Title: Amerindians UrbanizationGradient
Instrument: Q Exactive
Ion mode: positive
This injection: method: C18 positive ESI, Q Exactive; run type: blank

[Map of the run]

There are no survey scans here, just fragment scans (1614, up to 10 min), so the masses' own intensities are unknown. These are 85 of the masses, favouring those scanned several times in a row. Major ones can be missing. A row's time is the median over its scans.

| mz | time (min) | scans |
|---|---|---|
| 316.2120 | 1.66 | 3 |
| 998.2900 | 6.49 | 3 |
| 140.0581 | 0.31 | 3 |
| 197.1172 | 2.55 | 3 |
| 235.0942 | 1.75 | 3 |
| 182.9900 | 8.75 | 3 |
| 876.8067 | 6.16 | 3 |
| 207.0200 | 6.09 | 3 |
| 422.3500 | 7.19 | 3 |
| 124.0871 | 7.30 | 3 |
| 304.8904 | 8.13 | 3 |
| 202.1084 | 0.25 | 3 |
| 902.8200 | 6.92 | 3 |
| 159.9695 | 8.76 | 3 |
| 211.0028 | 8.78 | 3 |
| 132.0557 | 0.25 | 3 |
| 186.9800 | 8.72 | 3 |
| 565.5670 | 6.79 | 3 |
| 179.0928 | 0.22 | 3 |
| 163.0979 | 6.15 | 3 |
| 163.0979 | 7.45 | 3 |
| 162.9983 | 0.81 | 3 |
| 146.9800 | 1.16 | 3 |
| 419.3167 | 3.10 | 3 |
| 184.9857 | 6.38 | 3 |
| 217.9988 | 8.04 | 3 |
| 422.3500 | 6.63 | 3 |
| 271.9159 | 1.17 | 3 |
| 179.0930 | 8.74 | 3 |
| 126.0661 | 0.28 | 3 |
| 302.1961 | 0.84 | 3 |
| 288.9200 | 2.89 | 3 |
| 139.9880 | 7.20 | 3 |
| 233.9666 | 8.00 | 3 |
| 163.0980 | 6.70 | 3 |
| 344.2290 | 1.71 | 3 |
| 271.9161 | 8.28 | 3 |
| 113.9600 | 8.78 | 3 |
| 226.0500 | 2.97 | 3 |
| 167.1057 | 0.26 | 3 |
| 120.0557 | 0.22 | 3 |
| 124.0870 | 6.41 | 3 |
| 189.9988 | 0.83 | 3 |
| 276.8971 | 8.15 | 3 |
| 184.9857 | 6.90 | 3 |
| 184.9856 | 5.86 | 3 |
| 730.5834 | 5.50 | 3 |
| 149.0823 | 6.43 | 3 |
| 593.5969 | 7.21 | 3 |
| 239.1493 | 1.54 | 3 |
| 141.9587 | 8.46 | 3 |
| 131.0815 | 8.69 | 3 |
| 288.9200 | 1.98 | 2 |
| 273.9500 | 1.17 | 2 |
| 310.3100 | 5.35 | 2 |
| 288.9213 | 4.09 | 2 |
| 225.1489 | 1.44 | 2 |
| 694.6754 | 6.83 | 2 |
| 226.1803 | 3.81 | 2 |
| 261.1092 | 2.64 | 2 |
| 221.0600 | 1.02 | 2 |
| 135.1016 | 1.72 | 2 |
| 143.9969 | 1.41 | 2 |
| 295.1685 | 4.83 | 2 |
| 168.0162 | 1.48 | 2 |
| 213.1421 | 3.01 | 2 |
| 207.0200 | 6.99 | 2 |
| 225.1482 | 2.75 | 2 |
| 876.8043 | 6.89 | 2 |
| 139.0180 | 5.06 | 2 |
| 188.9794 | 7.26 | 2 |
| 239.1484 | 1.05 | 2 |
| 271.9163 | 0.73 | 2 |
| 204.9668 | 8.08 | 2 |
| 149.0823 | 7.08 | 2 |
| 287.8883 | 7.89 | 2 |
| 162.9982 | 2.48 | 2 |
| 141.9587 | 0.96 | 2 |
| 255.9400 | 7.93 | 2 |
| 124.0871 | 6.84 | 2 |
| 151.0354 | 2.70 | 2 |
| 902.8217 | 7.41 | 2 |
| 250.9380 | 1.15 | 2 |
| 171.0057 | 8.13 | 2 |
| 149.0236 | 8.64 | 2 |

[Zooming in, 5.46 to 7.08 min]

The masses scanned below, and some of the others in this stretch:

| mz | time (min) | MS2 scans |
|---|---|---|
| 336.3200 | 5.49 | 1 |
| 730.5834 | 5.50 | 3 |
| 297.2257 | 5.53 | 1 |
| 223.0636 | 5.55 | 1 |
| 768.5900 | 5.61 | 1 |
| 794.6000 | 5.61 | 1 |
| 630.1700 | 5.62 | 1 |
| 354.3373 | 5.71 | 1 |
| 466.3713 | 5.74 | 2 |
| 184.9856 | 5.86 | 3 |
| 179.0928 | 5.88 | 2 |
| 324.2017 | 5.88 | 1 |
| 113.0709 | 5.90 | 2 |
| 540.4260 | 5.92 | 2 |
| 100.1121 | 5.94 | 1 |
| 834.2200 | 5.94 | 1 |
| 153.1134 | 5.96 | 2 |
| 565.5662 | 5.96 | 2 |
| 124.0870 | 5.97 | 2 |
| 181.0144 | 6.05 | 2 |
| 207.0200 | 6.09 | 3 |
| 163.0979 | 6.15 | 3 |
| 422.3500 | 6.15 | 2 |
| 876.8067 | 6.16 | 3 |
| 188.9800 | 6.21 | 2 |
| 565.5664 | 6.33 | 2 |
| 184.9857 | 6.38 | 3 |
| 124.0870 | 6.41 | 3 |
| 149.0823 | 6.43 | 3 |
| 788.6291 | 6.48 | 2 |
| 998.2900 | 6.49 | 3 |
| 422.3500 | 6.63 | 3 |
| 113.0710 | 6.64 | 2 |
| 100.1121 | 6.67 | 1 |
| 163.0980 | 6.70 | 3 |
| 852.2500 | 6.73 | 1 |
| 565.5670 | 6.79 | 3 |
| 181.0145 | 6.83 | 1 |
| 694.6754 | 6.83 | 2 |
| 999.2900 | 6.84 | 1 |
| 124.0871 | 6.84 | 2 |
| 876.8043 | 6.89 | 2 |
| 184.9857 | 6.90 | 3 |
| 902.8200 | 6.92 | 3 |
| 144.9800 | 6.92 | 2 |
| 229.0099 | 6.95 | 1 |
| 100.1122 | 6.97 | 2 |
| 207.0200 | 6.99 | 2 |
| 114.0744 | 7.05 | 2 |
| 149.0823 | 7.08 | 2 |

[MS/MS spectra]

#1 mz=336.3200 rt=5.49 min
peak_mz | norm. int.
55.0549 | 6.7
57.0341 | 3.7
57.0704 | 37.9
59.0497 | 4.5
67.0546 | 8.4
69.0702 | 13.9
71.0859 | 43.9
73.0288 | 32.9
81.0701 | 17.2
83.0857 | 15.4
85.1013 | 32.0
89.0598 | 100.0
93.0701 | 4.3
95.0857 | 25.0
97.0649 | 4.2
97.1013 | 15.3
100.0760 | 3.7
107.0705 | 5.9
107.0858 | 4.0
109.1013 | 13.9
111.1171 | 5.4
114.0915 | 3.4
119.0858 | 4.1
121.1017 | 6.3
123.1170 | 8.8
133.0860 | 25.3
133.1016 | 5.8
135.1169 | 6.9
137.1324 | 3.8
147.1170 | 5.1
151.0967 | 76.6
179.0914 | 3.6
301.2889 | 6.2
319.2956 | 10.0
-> Fragments with one fitting formula: 135.1169 C10H15+, 133.1016 C10H13+, 123.1170 C9H15+, 121.1017 C9H13+, 111.1171 C8H15+, 109.1013 C8H13+, 107.0705 C4H11O3+, 97.1013 C7H13+, 95.0857 C7H11+, 89.0598 C4H9O2+, 85.1013 C6H13+, 83.0857 C6H11+, 81.0701 C6H9+, 73.0288 C3H5O2+, 71.0859 C5H11+, 69.0702 C5H9+, 67.0546 C5H7+, 57.0704 C4H9+, 55.0549 C4H7+. Commonly read as 89.0598 (polyethylene glycol unit), though other structures fit. Formula: undetermined. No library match.

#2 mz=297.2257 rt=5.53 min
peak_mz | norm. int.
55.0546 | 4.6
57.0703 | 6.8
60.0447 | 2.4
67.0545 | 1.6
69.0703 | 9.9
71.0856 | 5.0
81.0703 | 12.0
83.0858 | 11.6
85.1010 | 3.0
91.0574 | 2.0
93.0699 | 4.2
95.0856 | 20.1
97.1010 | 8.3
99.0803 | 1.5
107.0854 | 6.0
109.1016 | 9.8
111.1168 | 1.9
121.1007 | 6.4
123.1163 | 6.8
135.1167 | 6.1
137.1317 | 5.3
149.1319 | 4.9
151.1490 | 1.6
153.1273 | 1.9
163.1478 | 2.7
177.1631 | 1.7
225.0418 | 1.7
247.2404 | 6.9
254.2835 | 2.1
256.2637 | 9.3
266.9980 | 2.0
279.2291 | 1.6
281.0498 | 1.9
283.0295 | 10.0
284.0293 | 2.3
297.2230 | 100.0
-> Fragments with one fitting formula: 163.1478 C12H19+, 151.1490 C11H19+, 149.1319 C11H17+, 135.1167 C10H15+, 123.1163 C9H15+, 121.1007 C9H13+, 111.1168 C8H15+, 109.1016 C8H13+, 107.0854 C8H11+, 97.1010 C7H13+, 95.0856 C7H11+, 93.0699 C7H9+, 85.1010 C6H13+, 83.0858 C6H11+, 81.0703 C6H9+, 71.0856 C5H11+, 69.0703 C5H9+, 67.0545 C5H7+, 60.0447 C2H6NO+, 57.0703 C4H9+, 55.0546 C4H7+. Formula: undetermined. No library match.

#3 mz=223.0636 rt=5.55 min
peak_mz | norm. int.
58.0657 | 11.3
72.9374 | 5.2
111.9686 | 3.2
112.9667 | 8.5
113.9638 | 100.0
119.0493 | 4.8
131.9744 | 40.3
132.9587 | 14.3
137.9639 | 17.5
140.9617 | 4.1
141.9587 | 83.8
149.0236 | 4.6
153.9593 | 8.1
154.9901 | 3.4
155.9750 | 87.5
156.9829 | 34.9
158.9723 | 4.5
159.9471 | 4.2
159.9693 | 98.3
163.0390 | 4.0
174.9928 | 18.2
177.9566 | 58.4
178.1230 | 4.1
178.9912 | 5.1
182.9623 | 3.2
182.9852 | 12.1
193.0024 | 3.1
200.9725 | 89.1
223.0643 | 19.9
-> Likely inorganic or metal-containing ion.

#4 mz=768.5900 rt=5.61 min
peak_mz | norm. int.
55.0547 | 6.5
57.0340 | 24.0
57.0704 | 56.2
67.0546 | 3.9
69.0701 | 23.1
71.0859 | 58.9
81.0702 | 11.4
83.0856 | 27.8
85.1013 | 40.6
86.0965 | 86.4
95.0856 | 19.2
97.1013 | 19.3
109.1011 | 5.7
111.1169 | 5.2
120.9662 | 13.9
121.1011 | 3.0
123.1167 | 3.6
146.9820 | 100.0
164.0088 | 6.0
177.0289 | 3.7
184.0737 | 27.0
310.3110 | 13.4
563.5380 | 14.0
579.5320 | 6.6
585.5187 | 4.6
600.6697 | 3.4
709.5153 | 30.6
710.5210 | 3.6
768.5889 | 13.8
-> Ion formula probably C42H84NNaO7P+. Likely class: Glycerophospholipids.
Assigned peaks:
  55.0547: C4H7+
  57.0340: C3H5O+
  57.0704: C4H9+
  69.0701: C5H9+
  71.0859: C5H11+
  81.0702: C6H9+
  83.0856: C6H11+
  85.1013: C6H13+
  86.0965: C5H12N+
  95.0856: C7H11+
  97.1013: C7H13+
  109.1011: C8H13+
  111.1169: C8H15+
  146.9820: C2H5NaO4P+
  164.0088: C2H8NNaO4P+
  310.3110: C20H40NO+
  579.5320: C35H72NaO4+
  709.5153: C39H75NaO7P+ (C3H9N lost)
  768.5889: C42H84NNaO7P+ precursor

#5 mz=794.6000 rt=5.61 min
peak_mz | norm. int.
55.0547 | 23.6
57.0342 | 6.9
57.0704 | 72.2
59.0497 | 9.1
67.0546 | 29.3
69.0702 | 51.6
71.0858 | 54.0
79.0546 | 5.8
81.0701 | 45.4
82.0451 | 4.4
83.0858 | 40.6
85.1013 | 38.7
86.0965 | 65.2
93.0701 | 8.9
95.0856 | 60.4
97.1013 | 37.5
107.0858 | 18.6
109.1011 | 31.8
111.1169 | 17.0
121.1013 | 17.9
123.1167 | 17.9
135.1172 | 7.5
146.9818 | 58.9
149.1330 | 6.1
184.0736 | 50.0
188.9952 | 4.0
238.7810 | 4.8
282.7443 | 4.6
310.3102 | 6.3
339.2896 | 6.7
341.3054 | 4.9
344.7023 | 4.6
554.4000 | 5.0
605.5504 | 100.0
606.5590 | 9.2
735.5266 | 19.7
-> Losses from the precursor: C3H9N to 735.5266. Fragments with one fitting formula: 149.1330 C11H17+, 135.1172 C10H15+, 123.1167 C9H15+, 121.1013 C9H13+, 111.1169 C8H15+, 109.1011 C8H13+, 107.0858 C8H11+, 97.1013 C7H13+, 95.0856 C7H11+, 93.0701 C7H9+, 86.0965 C5H12N+, 85.1013 C6H13+, 83.0858 C6H11+, 81.0701 C6H9+, 79.0546 C6H7+, 71.0858 C5H11+, 69.0702 C5H9+, 67.0546 C5H7+, 59.0497 C3H7O+, 57.0704 C4H9+, 57.0342 C3H5O+, 55.0547 C4H7+. Formula: undetermined. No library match.

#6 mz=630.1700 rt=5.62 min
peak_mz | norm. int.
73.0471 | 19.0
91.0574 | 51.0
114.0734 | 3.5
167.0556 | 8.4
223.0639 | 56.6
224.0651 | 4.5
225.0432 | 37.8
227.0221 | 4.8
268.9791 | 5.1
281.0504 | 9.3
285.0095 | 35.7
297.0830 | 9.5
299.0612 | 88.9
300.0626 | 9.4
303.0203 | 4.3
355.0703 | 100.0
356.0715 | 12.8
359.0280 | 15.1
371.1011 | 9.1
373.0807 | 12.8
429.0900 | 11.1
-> Likely siloxane background ion.

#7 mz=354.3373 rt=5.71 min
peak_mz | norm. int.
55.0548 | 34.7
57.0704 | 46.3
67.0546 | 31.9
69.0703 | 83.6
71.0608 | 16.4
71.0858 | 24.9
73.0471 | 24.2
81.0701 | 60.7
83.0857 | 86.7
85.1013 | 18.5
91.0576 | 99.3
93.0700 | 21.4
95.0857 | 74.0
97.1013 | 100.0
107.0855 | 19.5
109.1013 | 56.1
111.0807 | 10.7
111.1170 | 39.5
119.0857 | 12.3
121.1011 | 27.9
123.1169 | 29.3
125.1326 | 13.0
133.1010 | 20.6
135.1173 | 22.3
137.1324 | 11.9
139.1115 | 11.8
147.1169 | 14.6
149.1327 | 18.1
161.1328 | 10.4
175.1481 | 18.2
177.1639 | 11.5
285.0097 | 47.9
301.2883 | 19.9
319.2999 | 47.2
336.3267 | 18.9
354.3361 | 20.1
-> Ion formula probably C22H44NO2+.
Assigned peaks:
  55.0548: C4H7+
  57.0704: C4H9+
  67.0546: C5H7+
  69.0703: C5H9+
  71.0858: C5H11+
  81.0701: C6H9+
  83.0857: C6H11+
  85.1013: C6H13+
  93.0700: C7H9+
  95.0857: C7H11+
  97.1013: C7H13+
  107.0855: C8H11+
  109.1013: C8H13+
  111.0807: C7H11O+
  111.1170: C8H15+
  119.0857: C9H11+
  121.1011: C9H13+
  123.1169: C9H15+
  125.1326: C9H17+
  133.1010: C10H13+
  135.1173: C10H15+
  137.1324: C10H17+
  139.1115: C9H15O+
  147.1169: C11H15+
  149.1327: C11H17+
  161.1328: C12H17+
  175.1481: C13H19+
  177.1639: C13H21+
  301.2883: C22H37+ (2 H2O + NH3 lost)
  319.2999: C22H39O+ (H2O + NH3 lost)
  336.3267: C22H42NO+ (H2O lost)
  354.3361: C22H44NO2+ precursor

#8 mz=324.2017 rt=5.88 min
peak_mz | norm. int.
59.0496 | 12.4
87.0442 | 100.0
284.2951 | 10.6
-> C14H30NO7+; most likely C14H26O7 as [M+NH4]+. No structure assigned.
Assigned peaks:
  59.0496: C3H7O+
  87.0442: C4H7O2+

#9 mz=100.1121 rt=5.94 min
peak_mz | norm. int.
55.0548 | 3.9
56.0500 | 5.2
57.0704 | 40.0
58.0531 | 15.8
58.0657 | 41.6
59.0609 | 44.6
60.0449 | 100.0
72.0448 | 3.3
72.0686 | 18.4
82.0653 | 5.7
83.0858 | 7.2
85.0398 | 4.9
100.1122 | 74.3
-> C6H14N+; most likely C6H13N as [M+H]+. No structure assigned. Some main peaks are unassigned, so the spectrum may be mixed.

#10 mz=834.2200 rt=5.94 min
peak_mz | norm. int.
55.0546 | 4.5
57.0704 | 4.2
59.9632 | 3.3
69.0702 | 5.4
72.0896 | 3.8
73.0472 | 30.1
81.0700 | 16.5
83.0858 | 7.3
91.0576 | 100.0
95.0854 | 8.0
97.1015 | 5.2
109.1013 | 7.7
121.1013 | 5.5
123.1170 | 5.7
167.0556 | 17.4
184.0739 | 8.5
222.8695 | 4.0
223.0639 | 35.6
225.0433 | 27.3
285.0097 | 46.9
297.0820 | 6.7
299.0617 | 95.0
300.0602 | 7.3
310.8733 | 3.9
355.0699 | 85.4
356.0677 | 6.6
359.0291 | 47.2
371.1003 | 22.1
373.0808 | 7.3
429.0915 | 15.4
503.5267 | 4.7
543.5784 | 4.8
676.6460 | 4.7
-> Likely siloxane background ion.

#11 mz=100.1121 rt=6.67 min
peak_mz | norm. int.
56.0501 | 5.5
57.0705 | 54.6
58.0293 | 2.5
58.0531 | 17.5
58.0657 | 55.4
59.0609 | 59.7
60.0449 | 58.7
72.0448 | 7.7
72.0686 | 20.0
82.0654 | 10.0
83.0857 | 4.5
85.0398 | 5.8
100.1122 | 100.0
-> C6H14N+; most likely C6H13N as [M+H]+. No structure assigned.

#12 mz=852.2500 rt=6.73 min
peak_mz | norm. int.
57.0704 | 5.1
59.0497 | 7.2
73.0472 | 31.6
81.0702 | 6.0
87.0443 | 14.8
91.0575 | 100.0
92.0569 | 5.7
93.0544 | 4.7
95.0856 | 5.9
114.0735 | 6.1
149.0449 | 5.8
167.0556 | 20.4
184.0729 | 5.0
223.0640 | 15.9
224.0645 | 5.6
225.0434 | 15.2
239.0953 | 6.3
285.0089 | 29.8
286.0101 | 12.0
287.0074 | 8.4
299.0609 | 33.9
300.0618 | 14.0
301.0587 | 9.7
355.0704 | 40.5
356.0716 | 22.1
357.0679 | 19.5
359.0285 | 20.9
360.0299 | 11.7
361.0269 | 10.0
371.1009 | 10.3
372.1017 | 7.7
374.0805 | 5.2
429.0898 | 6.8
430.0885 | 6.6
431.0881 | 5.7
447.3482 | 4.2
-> Likely siloxane background ion.

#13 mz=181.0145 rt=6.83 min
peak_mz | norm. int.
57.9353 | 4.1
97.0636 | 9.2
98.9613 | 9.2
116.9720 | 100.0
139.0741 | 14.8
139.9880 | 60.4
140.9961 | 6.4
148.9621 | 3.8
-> Likely inorganic or metal-containing ion.

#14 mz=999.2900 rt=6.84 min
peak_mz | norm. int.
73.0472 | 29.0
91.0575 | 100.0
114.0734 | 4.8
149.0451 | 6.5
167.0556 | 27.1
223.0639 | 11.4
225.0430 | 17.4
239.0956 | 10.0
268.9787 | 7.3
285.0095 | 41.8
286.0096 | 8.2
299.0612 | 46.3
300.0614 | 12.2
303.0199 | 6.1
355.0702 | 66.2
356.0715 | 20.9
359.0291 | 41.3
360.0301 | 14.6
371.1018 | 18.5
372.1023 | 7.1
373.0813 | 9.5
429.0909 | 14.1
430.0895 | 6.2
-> Likely siloxane background ion.

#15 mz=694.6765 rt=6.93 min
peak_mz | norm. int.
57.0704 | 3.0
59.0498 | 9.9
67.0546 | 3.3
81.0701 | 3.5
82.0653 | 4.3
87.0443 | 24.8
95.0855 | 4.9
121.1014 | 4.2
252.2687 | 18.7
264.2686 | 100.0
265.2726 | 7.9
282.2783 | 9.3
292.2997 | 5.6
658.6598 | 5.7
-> Fragments with one fitting formula: 87.0443 C4H7O2+, 59.0498 C3H7O+. Formula: undetermined. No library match.

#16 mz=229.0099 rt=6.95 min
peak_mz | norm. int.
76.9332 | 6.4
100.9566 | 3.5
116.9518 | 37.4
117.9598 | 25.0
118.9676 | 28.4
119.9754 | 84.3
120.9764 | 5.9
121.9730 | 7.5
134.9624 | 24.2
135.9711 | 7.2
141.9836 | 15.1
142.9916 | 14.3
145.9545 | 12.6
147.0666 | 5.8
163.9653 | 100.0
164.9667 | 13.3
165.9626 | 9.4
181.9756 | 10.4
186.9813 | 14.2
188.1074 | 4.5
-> Likely inorganic or metal-containing ion.

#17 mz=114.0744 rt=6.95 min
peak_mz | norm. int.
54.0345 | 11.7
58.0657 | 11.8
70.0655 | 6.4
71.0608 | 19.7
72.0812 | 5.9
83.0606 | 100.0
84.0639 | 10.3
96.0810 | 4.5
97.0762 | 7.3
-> Composition C5H9N2O+; not identified further. The selected precursor is its M+1 isotope peak.

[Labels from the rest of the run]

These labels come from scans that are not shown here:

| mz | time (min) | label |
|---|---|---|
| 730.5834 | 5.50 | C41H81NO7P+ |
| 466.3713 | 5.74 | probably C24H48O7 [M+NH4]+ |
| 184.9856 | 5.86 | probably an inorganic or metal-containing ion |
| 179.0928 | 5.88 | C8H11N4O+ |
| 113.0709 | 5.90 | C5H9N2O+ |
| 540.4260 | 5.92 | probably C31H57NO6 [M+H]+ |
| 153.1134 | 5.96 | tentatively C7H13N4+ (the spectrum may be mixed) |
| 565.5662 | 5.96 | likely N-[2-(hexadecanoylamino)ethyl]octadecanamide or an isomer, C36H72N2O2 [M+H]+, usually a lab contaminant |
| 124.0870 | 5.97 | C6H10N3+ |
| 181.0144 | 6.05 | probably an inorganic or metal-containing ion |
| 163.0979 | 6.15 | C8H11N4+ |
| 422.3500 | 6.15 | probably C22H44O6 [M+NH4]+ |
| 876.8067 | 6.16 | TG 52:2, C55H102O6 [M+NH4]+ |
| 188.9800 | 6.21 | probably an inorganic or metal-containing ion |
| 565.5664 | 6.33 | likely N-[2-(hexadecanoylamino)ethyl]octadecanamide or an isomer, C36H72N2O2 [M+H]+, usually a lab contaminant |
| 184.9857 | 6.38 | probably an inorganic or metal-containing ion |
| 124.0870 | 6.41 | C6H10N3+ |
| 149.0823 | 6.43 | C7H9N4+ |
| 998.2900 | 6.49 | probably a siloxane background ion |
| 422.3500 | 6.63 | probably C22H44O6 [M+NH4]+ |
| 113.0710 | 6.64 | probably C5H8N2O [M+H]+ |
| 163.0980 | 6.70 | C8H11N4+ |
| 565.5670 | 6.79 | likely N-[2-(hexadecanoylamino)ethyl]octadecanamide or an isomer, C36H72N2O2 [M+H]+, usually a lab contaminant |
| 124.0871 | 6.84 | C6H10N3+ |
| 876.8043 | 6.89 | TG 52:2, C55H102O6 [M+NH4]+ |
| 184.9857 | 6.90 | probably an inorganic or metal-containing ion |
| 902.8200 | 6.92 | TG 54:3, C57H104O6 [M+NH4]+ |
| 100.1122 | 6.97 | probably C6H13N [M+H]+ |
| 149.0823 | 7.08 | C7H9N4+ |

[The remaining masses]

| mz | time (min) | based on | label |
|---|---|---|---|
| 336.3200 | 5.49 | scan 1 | unknown |
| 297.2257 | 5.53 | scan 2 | unknown |
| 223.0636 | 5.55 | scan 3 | probably an inorganic or metal-containing ion |
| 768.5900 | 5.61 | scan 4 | tentatively C42H84NNaO7P+ |
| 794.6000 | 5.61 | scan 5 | unknown |
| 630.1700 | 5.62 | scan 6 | probably a siloxane background ion |
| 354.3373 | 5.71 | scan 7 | tentatively C22H44NO2+ |
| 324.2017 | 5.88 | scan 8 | probably C14H26O7 [M+NH4]+ |
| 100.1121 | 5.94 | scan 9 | probably C6H13N [M+H]+ (the spectrum may be mixed) |
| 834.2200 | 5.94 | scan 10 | probably a siloxane background ion |
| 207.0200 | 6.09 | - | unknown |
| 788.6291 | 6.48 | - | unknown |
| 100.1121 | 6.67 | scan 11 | probably C6H13N [M+H]+ |
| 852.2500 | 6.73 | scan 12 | probably a siloxane background ion |
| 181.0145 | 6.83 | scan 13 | probably an inorganic or metal-containing ion |
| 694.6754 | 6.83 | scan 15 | unknown |
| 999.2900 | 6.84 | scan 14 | probably a siloxane background ion |
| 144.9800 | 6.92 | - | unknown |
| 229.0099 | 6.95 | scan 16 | probably an inorganic or metal-containing ion |
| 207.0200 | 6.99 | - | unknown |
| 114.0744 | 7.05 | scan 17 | perhaps an isotope peak of C5H9N2O+ |